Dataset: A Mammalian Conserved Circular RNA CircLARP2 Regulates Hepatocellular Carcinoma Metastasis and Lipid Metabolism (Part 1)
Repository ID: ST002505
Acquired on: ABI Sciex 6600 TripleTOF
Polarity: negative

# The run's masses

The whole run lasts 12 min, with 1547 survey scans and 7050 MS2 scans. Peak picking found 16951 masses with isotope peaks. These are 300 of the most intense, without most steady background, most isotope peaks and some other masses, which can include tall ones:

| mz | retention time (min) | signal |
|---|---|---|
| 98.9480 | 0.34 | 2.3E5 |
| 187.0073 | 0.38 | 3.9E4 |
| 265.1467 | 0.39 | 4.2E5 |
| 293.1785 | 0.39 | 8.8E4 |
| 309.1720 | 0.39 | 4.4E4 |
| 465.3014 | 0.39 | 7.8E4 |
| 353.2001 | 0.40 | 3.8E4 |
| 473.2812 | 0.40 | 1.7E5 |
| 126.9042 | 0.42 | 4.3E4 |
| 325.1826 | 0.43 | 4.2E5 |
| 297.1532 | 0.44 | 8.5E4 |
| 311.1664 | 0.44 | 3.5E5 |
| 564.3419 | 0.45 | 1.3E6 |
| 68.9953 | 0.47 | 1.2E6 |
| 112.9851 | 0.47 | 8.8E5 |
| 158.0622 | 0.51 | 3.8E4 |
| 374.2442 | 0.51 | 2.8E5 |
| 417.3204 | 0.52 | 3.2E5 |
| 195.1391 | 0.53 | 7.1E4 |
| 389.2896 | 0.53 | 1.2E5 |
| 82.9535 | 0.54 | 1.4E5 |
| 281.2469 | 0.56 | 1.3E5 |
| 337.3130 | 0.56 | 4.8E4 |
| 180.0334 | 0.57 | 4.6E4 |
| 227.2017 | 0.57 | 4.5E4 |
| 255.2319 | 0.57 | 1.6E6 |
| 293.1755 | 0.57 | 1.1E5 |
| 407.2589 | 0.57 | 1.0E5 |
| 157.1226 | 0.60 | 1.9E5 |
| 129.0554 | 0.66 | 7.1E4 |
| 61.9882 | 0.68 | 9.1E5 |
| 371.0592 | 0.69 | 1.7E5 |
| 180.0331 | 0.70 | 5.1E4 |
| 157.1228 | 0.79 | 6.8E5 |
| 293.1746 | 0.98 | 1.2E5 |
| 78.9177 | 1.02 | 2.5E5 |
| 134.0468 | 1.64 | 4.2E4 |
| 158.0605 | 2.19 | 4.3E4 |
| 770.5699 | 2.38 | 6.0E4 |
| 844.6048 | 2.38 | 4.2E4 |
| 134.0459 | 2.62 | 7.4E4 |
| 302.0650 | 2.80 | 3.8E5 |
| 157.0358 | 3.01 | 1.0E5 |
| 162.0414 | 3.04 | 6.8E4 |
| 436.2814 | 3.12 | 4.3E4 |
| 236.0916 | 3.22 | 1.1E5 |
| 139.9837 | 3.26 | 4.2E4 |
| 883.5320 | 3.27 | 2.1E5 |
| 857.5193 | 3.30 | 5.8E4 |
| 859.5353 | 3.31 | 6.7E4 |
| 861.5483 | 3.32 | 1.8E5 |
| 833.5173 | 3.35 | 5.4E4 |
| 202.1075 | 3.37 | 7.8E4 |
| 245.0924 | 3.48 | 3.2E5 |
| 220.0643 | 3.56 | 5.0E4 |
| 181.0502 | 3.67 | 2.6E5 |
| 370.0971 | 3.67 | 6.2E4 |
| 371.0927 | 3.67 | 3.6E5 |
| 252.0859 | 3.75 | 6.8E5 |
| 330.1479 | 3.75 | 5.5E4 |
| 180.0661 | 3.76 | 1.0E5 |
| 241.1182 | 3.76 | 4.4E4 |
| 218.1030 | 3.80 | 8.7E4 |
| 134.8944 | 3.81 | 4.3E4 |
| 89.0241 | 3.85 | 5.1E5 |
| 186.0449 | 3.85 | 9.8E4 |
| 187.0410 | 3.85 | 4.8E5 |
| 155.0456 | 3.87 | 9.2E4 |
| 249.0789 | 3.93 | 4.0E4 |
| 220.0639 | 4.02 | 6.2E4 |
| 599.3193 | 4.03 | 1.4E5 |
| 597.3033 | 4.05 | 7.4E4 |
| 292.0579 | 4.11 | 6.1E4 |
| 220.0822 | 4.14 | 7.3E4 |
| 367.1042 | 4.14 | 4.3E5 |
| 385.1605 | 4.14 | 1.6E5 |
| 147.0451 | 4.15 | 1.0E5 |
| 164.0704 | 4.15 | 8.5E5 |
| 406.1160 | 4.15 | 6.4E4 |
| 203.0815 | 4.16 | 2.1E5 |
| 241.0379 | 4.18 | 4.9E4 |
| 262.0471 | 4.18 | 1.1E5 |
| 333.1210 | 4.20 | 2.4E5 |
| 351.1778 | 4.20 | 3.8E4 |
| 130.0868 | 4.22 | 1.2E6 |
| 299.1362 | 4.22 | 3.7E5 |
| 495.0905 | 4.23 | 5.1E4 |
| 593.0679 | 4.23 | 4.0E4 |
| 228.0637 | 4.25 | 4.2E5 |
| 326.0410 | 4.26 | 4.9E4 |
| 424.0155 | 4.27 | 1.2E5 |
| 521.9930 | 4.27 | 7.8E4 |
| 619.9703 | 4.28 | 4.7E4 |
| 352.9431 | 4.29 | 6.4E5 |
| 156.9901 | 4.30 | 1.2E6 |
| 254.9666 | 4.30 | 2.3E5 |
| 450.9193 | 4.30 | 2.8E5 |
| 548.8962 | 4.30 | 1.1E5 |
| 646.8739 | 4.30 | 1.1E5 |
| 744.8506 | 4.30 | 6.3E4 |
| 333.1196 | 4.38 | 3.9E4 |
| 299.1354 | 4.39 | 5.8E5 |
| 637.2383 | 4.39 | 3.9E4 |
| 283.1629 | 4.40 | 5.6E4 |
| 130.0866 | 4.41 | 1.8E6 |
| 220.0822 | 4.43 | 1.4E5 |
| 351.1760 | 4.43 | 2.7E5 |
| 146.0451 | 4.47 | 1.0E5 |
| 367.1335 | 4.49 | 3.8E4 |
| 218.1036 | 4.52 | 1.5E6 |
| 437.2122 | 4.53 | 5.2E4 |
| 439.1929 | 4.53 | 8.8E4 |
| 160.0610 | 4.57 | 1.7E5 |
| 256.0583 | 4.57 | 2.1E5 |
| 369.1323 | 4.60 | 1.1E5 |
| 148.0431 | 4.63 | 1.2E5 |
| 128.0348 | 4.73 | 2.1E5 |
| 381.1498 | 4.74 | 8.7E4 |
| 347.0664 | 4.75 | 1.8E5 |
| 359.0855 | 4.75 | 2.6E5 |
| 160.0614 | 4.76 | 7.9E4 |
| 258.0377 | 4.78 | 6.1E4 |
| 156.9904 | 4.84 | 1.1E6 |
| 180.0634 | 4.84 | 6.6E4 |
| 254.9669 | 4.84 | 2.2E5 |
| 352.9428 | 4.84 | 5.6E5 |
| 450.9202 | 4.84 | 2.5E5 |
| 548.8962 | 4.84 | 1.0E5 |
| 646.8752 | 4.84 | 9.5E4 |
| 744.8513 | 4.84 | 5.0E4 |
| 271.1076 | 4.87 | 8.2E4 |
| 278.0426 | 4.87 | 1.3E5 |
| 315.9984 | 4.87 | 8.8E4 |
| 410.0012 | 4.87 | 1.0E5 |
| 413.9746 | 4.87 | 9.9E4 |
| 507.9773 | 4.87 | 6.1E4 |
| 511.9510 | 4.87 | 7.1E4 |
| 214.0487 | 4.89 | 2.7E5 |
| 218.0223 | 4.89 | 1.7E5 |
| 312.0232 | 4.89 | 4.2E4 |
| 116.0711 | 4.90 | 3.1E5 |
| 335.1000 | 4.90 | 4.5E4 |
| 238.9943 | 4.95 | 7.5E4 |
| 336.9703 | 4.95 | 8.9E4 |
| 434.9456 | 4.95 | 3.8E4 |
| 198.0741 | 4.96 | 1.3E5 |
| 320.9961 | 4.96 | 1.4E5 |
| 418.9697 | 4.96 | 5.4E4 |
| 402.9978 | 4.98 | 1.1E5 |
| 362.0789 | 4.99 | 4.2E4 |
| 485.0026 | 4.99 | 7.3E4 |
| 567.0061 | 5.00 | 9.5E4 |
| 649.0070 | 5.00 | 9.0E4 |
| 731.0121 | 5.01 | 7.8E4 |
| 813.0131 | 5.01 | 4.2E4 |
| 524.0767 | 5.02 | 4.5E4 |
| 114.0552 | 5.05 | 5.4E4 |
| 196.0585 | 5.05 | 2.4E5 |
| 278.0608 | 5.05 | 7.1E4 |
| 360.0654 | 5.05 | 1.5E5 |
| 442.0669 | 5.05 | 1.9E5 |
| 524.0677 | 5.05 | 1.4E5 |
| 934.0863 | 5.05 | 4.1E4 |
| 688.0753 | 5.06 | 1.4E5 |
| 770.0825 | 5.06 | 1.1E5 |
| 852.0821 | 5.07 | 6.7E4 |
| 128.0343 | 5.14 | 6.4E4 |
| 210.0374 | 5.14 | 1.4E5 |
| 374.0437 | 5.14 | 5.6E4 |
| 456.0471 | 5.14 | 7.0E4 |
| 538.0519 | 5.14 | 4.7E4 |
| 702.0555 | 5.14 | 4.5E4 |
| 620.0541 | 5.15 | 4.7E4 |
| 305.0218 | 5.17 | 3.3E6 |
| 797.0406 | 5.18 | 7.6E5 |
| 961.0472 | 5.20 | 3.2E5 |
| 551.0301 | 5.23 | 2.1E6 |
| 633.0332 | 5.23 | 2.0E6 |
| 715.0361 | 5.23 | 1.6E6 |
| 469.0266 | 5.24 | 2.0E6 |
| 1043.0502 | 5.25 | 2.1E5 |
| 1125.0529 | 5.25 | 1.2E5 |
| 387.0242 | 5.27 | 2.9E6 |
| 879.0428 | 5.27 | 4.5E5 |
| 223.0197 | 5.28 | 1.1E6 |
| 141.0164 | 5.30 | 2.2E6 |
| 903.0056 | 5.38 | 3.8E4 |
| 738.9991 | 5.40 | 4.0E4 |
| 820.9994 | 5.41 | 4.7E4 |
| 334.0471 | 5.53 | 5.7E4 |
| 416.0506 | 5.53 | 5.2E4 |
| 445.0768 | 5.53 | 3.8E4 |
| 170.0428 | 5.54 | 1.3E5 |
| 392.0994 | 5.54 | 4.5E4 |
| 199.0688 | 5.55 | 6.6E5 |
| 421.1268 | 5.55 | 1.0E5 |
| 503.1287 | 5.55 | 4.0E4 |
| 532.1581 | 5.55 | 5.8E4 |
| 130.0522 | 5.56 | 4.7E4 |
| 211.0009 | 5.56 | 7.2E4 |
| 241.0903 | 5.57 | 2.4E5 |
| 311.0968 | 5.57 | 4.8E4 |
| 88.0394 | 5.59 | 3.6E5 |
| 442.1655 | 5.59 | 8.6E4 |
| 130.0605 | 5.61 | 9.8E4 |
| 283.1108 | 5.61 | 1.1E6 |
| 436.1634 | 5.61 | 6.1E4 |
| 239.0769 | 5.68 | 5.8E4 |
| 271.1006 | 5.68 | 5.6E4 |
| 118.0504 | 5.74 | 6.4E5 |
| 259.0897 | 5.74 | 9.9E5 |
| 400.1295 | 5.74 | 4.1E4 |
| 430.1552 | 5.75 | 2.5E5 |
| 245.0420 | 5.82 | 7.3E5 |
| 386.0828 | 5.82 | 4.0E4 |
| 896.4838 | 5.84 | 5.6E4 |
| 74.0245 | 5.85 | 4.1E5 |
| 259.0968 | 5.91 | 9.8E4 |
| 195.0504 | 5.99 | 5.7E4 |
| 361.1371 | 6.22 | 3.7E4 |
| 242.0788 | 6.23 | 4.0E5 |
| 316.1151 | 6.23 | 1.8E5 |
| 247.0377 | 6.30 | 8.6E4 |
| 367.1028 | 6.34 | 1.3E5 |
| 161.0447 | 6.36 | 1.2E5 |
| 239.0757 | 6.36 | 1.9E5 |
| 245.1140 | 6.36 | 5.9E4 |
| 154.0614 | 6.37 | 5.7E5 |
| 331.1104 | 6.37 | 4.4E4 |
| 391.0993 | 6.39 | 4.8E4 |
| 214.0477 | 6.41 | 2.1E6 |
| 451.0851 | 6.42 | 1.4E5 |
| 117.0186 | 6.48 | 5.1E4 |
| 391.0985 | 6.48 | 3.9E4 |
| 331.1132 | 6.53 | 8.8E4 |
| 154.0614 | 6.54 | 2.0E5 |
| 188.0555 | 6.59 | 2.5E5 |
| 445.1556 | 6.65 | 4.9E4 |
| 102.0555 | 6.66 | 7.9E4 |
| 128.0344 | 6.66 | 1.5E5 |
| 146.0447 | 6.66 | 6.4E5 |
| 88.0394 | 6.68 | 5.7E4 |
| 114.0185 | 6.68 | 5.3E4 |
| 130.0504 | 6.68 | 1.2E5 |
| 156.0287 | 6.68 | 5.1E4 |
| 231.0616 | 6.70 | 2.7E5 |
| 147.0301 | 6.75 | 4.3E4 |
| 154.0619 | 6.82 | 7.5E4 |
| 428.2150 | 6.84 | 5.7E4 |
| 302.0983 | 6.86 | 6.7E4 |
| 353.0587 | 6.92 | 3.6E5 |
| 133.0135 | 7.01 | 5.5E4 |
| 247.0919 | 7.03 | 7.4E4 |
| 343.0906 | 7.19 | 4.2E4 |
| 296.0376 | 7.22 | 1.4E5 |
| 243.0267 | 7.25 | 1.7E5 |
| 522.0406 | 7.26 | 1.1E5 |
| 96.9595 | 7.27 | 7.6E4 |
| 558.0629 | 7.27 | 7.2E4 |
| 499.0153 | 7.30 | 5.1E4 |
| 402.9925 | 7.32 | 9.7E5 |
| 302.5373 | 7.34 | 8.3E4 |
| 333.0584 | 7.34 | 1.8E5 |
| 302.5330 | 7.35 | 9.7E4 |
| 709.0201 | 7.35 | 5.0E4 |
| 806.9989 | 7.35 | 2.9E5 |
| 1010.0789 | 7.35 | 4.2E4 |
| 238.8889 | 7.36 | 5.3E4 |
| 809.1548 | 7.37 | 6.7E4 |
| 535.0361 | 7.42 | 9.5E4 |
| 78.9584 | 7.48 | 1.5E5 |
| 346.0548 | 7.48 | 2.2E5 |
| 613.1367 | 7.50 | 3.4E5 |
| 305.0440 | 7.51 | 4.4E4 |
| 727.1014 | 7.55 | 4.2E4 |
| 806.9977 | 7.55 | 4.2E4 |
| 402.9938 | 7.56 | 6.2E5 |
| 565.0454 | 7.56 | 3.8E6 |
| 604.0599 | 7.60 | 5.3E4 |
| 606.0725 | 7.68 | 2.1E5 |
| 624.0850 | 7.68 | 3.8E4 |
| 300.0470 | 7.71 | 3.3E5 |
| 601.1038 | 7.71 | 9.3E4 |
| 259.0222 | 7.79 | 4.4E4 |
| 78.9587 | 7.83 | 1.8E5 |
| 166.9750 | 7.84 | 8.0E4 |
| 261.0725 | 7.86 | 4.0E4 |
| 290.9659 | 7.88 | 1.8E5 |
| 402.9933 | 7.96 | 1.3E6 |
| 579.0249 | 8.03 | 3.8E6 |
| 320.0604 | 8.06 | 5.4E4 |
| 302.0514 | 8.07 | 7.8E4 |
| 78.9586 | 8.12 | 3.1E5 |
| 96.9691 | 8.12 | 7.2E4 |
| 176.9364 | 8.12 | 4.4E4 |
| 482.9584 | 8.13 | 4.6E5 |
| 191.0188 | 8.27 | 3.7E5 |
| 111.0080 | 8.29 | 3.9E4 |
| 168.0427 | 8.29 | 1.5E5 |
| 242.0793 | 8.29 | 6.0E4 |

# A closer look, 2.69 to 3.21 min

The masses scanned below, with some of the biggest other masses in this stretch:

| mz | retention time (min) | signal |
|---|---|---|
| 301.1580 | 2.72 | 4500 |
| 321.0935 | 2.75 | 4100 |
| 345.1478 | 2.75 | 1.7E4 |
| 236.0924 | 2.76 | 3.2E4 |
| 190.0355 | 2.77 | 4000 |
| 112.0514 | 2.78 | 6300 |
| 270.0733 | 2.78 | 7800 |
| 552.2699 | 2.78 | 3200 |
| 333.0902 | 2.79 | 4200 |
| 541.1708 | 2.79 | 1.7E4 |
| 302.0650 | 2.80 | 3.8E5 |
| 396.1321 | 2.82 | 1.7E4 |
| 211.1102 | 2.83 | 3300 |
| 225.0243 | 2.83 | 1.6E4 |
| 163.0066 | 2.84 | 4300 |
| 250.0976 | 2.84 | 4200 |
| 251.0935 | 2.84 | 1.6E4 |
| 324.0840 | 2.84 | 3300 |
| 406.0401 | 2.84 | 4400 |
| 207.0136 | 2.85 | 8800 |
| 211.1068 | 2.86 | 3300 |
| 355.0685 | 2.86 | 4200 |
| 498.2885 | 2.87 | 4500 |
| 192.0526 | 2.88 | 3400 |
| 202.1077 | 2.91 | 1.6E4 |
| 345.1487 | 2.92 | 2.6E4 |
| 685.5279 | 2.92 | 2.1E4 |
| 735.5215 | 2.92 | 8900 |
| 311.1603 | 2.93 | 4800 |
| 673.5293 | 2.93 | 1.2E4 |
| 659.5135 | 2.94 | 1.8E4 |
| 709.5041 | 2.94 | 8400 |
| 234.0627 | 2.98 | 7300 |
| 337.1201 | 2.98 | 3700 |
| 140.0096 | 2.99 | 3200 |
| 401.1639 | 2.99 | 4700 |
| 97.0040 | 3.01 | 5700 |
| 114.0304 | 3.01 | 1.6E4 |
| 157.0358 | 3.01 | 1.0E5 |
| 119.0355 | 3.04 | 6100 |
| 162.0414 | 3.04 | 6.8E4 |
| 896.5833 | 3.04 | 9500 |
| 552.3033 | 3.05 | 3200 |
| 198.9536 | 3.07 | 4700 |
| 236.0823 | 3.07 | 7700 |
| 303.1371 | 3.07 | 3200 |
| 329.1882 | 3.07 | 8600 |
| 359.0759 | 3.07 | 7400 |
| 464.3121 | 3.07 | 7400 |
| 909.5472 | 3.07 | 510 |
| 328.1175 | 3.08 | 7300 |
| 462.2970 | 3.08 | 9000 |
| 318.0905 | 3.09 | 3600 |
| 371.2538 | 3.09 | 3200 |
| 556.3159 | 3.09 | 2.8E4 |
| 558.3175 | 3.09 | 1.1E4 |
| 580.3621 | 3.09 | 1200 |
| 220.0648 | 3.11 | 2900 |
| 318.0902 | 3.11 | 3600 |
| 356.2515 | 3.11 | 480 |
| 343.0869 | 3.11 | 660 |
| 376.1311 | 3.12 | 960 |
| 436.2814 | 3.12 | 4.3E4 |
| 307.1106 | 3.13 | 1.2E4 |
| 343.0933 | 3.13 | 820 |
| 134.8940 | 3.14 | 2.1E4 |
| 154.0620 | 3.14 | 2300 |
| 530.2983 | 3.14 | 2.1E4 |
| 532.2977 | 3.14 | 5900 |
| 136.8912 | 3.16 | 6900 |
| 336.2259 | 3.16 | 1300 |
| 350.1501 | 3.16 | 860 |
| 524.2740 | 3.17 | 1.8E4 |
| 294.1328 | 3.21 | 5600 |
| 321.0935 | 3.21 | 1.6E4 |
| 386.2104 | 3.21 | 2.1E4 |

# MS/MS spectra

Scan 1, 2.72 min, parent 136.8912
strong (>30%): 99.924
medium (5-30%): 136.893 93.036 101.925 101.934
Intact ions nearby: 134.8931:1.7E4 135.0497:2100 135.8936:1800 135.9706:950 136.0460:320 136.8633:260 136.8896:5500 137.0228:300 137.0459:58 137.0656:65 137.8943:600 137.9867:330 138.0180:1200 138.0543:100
Reads as inorganic or metal-containing ion.

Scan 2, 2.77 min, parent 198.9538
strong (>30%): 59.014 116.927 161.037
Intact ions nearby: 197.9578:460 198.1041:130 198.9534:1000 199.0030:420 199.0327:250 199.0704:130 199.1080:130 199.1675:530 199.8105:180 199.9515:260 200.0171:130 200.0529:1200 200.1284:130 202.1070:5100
Reads as inorganic or metal-containing ion. This scan alone may not settle the call. The spectrum may be mixed.

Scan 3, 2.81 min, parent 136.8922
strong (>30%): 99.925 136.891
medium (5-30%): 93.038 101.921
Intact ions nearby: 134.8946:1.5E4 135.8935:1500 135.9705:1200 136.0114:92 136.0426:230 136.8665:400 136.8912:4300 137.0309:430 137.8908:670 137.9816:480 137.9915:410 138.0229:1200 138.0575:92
Reads as inorganic or metal-containing ion.

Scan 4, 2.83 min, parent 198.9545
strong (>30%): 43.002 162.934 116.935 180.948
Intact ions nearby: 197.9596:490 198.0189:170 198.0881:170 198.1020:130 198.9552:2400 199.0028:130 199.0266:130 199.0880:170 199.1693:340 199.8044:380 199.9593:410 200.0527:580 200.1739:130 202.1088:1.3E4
Reads as inorganic or metal-containing ion.

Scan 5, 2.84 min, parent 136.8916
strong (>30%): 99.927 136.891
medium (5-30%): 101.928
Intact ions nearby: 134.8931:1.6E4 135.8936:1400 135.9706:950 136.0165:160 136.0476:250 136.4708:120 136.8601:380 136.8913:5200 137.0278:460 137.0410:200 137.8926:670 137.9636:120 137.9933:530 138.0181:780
Reads as inorganic or metal-containing ion. This scan alone may not settle the call.

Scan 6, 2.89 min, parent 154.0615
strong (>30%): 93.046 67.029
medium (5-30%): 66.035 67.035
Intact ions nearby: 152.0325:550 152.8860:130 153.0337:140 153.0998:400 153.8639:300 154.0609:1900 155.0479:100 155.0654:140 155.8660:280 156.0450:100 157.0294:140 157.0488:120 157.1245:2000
Composition C6H8N3O2-; not identified further.
Peaks:
  66.035 = C4H4N- (loss of C2H4N2O2)
  67.029 = C3H3N2- (loss of C3H5NO2)
  93.046 = C5H5N2- (loss of CH3NO2)

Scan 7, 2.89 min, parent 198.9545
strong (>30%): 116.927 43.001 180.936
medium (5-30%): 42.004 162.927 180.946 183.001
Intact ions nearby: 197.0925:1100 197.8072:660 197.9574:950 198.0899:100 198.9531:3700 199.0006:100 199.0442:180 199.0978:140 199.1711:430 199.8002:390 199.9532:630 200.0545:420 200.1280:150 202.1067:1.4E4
Reads as inorganic or metal-containing ion. This scan alone may not settle the call.

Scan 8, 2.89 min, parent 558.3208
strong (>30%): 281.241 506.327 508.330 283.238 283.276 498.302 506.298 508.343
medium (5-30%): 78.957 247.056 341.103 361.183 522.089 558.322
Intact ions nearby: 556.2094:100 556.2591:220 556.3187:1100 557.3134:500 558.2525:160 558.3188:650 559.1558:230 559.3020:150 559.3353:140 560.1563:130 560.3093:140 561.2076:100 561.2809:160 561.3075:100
Ion formula probably C26H52ClNO7P-. What was isolated is the M+2 isotope of that ion.

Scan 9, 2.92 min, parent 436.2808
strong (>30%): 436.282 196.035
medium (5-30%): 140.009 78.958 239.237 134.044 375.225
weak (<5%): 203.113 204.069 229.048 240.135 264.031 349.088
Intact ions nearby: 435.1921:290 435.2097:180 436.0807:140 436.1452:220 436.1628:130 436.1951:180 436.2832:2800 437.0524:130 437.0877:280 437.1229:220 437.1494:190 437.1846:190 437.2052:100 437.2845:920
Ion formula probably C21H43NO6P-. This scan alone may not settle the call.

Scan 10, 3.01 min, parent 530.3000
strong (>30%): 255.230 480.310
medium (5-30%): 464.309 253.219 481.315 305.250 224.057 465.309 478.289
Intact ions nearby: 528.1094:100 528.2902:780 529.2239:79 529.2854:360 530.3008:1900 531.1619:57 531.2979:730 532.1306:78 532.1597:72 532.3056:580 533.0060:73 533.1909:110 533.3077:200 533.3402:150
A weak lead: LPC 16:0, C24H50NO7P, [M+Cl]-.
Peaks:
  253.219 = C16H29O2-
  255.230 = C16H31O2-

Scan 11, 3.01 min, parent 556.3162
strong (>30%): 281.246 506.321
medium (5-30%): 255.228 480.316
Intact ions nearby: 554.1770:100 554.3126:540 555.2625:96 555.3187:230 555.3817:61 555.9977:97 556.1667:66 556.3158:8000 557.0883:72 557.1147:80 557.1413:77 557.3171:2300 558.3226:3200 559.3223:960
A weak lead: LPC 18:1, C26H52NO7P, [M+Cl]-.
Peaks:
  281.246 = C18H33O2-

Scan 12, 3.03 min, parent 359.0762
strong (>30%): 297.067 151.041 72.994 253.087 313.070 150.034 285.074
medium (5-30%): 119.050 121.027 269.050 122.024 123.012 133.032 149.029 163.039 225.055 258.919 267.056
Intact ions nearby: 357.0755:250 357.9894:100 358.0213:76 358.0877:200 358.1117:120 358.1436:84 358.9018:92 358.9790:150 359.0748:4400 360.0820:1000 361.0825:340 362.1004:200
Ion formula probably C18H15O8-.
Peaks:
  72.994 = C2HO3-
  119.050 = C8H7O-
  151.041 = C8H7O3-
  163.039 = C9H7O3-
  225.055 = C14H9O3-
  253.087 = C16H13O3-
  285.074 = C16H13O5- (loss of C2H2O3)
  313.070 = C17H13O6- (loss of CH2O2)

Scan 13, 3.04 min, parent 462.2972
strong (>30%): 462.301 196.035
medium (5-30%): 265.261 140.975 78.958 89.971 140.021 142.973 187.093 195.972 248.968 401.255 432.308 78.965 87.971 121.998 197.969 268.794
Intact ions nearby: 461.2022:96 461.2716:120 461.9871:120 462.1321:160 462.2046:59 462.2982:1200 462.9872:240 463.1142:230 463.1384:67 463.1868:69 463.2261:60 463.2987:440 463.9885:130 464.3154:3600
Composition C23H45NO6P-; not identified further. This scan alone may not settle the call.

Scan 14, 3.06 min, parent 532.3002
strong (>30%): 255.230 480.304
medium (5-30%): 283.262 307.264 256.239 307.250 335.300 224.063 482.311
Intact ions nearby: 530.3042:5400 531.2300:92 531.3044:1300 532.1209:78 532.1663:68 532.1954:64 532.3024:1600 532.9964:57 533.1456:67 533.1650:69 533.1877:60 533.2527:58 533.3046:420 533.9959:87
Ion formula probably C24H48NNaO8P-. Another ion of the same compound would help confirm this.
Peaks:
  255.230 = C16H31O2-
  283.262 = C18H35O2-
  307.250 = C16H35O5-

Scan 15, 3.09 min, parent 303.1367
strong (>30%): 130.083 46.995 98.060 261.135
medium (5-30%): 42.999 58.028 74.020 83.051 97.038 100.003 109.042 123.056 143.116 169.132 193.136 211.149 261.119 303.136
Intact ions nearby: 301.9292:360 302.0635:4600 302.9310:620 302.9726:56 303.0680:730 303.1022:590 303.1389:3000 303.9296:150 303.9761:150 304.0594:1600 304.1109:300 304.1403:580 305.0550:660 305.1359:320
C13H23N2O4S-; most likely C13H24N2O4S as [M-H]-. No structure assigned. Likely class: Carboxylic acids and derivatives. This scan alone may not settle the call.
Peaks:
  46.995 = CH3S-
  83.051 = C5H7O-
  98.060 = C5H8NO-
  100.003 = C3H2NO3-
  109.042 = C5H5N2O-
  123.056 = C6H7N2O-
  193.136 = C11H17N2O-
  261.119 = C12H21O4S- (loss of CH2N2)
  303.136 = precursor
Possible structures for C13H24N2O4S [M-H]- (probability):
  N-acetyl-methionyl-isoleucine, CCC(C)C(NC(=O)C(CCSC)NC(C)=O)C(=O)O: 14%
  N-acetyl-methionyl-leucine, CSCCC(NC(C)=O)C(=O)NC(CC(C)C)C(=O)O: 10%
  something else: 76%

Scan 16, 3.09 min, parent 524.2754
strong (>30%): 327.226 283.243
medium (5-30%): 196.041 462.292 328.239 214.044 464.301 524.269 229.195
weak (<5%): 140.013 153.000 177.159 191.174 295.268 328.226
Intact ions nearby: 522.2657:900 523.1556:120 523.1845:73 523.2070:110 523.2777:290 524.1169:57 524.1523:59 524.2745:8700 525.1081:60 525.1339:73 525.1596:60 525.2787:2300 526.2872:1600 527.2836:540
C27H43NO7P-; most likely C27H44NO7P as [M-H]-. No structure assigned. Likely class: Glycerophospholipids.
Peaks:
  229.195 = C17H25-
  283.243 = C21H31-

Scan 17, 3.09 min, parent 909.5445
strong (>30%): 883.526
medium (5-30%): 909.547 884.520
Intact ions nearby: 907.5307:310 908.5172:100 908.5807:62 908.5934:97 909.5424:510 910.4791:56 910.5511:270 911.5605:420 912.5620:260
Ion formula probably C49H82O13P-. This scan alone may not settle the call.
Peaks:
  883.526 = C47H80O13P- (loss of C2H2)
  909.547 = precursor

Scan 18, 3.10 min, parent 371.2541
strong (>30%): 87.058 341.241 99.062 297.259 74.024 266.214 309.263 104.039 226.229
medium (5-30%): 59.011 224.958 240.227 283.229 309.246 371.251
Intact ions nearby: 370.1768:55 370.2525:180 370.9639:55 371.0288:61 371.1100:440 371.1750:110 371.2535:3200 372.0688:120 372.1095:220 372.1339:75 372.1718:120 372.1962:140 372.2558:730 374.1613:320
Composition C19H35N2O5-; not identified further. This scan alone may not settle the call. Some main peaks are unassigned, so the spectrum may be mixed.

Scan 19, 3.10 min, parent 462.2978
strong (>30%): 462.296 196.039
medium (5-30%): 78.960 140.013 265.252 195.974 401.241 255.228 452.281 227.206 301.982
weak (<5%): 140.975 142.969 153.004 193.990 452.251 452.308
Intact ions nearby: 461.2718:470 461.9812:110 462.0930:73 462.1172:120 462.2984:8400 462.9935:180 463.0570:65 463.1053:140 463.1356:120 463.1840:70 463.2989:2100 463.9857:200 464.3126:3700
Composition C23H45NO6P-; not identified further. Likely class: Glycerophospholipids. This scan alone may not settle the call.
Peaks:
  78.960 = O3P-
  265.252 = C18H33O-
  462.296 = precursor

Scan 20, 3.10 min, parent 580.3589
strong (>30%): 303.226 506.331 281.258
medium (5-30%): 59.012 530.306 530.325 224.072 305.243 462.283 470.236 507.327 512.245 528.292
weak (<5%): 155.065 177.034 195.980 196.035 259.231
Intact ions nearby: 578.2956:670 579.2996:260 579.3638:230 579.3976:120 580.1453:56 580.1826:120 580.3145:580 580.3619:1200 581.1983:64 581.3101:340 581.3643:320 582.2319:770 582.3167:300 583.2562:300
Appears at about the same time as scan 11, and the two masses fit one molecule, C26H52NO7P, as [M+Cl]- there and [M+CH3COO]- here. Likely the lipid LPC 18:1 (C26H52NO7P, [M+CH3COO]-). This scan alone may not settle the call.
Peaks:
  224.072 = C14H10NO2-
  530.325 = C27H49NO7P-

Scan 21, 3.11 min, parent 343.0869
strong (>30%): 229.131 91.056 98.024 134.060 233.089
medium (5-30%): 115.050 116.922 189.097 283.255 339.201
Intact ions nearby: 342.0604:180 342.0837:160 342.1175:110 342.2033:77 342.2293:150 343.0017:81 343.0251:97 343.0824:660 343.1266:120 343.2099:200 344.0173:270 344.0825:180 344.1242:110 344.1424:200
Ion formula probably C15H20ClN2O3S-. Another ion of the same compound would help confirm this.

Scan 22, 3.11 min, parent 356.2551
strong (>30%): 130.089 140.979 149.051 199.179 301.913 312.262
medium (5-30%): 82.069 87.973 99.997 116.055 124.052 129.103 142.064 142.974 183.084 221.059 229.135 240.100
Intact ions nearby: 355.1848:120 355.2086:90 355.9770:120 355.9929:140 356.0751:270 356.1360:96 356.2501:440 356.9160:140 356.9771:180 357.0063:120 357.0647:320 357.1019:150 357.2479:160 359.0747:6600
Ion formula probably C18H34N3O4-. Some main peaks are unassigned, so the spectrum may be mixed.

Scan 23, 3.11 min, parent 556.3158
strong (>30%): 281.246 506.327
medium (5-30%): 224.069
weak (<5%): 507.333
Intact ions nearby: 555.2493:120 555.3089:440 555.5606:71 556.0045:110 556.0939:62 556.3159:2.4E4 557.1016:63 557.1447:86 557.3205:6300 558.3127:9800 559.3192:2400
Elutes with scan 20, and together they fit one molecule, C26H52NO7P, as [M+CH3COO]- there and [M+Cl]- here. A weak lead: LPC 18:1, C26H52NO7P, [M+Cl]-.
Peaks:
  281.246 = C18H33O2-

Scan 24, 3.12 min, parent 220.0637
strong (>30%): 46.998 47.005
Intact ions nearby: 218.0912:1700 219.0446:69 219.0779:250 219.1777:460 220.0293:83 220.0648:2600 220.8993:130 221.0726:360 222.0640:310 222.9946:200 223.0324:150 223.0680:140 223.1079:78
Composition C8H14NO4S-; not identified further. This scan alone may not settle the call. Some main peaks are unassigned, so the spectrum may be mixed.

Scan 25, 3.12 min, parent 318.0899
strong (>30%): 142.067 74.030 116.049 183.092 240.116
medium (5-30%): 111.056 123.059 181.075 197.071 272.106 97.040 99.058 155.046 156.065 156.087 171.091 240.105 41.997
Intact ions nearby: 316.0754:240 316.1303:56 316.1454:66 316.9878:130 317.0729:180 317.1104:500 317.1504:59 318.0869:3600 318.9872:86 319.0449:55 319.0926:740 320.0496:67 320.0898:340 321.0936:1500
Small ions: 142.067 C10H8N-, 99.058 C4H7N2O-.

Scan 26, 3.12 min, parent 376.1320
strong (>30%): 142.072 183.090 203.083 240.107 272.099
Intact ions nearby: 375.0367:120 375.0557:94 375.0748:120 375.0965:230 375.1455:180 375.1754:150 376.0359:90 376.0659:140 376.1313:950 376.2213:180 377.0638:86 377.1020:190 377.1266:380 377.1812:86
Ion formula probably C21H18N3O4-. This scan alone may not settle the call. Some main peaks are unassigned, so the spectrum may be mixed.

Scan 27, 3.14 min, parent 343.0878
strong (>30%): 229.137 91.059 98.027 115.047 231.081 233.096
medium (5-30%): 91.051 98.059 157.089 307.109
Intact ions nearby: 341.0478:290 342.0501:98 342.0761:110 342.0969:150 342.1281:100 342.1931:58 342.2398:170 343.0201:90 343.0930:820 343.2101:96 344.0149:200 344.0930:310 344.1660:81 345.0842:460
Ion formula probably C15H20ClN2O3S-.
Peaks:
  91.051 = C2H7N2O2-
  91.059 = C4H11S-
  231.081 = C9H15N2O3S-
  307.109 = C15H19N2O3S- (loss of HCl)

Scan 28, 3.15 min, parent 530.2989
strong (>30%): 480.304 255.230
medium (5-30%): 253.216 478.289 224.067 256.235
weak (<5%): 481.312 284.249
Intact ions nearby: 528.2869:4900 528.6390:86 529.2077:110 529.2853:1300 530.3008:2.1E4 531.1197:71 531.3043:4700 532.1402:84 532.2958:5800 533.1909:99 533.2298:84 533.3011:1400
Composition C24H50ClNO7P-; not identified further.

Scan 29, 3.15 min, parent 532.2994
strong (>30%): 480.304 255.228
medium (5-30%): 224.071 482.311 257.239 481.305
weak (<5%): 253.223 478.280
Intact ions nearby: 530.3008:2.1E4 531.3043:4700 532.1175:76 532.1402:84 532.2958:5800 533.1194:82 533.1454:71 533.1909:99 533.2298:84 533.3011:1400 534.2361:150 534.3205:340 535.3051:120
Composition C24H50ClNO7P-; not identified further. What was isolated is the M+2 isotope of that ion.

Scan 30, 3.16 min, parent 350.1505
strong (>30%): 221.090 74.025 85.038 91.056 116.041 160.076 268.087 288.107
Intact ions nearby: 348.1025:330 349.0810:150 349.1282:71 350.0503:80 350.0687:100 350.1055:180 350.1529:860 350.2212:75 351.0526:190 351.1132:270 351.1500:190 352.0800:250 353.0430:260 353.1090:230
Ion formula probably C20H20N3O3-. Some main peaks are unassigned, so the spectrum may be mixed.

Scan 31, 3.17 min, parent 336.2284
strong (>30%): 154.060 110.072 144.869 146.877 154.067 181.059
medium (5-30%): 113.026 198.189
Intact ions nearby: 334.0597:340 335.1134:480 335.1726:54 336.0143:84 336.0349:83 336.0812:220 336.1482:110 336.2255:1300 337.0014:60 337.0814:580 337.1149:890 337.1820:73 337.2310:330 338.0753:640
Ion formula probably C18H30N3O3-. Some main peaks are unassigned, so the spectrum may be mixed.

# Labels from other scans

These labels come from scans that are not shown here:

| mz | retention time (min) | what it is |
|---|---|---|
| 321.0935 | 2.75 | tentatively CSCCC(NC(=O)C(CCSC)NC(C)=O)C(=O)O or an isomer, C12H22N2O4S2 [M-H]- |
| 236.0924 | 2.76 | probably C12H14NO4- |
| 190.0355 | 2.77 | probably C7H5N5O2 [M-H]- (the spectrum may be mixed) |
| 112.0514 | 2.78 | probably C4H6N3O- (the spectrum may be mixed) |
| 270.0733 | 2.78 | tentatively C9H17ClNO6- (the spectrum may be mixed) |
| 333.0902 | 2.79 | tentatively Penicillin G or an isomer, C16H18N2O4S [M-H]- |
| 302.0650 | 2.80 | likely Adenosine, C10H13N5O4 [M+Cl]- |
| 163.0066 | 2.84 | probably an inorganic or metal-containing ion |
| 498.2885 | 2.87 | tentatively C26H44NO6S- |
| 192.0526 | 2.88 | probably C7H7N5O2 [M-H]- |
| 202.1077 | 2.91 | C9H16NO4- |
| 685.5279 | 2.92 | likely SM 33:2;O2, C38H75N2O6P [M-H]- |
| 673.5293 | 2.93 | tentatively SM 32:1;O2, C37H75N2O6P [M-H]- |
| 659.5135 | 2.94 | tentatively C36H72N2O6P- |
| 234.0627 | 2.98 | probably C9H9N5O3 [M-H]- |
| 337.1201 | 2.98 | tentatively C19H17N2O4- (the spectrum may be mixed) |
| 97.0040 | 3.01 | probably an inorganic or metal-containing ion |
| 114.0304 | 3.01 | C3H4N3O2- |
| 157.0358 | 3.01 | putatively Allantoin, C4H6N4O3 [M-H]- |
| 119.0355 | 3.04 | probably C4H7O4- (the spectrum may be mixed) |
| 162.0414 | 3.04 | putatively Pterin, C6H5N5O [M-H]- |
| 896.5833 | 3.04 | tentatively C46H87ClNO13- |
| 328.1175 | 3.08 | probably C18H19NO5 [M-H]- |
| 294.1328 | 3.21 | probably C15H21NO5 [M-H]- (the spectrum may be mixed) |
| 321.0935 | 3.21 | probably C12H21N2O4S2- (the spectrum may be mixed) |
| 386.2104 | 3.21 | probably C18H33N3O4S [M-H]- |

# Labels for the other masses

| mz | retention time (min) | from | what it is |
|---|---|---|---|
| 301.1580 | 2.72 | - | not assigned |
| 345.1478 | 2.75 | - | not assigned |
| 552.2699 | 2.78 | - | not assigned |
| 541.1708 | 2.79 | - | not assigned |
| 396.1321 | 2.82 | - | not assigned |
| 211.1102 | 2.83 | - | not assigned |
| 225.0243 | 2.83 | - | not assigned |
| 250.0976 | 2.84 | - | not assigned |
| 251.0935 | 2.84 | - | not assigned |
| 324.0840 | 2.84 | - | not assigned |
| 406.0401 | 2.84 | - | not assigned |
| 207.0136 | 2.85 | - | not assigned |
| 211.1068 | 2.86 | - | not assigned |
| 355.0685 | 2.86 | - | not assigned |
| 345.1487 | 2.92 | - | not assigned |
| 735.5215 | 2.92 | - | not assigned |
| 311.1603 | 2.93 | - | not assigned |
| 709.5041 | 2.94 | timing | probably [M+Cl]- of the molecule that gives 673.5293 (tentatively SM 32:1;O2) |
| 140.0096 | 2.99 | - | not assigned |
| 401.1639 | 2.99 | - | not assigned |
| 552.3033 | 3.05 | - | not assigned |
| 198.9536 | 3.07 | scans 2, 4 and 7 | probably an inorganic or metal-containing ion |
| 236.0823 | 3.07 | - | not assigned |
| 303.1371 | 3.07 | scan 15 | probably C13H24N2O4S [M-H]- |
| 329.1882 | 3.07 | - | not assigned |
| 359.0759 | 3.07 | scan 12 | tentatively C18H15O8- |
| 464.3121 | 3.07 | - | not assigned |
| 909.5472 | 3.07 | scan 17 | tentatively C49H82O13P- |
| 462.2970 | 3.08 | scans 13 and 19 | probably C23H45NO6P- |
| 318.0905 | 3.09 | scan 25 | not assigned |
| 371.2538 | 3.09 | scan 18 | probably C19H35N2O5- (the spectrum may be mixed) |
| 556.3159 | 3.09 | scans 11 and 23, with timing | probably [M+Cl]- of the molecule that gives 580.3621 (likely LPC 18:1) |
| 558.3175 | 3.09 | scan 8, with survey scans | probably an isotope peak of 556.3159 |
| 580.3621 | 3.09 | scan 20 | likely LPC 18:1, C26H52NO7P [M+CH3COO]- |
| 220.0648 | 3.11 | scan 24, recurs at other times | probably C8H14NO4S- (the spectrum may be mixed) (perhaps background, or a peak's tail) |
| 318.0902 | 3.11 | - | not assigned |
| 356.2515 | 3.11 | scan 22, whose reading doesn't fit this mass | not assigned |
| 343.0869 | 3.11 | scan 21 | tentatively C15H20ClN2O3S- |
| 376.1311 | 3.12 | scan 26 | tentatively C21H18N3O4- (the spectrum may be mixed) |
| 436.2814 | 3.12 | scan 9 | tentatively C21H43NO6P- |
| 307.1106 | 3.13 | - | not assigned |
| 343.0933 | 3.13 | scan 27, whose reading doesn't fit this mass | not assigned |
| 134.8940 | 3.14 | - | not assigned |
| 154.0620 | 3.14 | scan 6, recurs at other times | C6H8N3O2- (perhaps background, or a peak's tail) |
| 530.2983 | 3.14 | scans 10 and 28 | tentatively LPC 16:0, C24H50NO7P [M+Cl]- |
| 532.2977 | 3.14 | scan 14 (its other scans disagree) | tentatively C24H48NNaO8P- |
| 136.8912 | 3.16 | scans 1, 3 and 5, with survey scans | probably an isotope peak of 134.8940 |
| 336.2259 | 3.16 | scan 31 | tentatively C18H30N3O3- (the spectrum may be mixed) |
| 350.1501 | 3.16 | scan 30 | tentatively C20H20N3O3- (the spectrum may be mixed) |
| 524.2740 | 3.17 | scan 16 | probably C27H44NO7P [M-H]- |

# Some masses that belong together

- At 2.93 min, 2 masses probably come from one molecule, tentatively SM 32:1;O2 (C37H75N2O6P): 673.5293 [M-H]- and 709.5041 [M+Cl]-.
- At 3.09 min, 2 masses probably come from one molecule, likely LPC 18:1 (C26H52NO7P): 580.3621 [M+CH3COO]- and 556.3159 [M+Cl]-.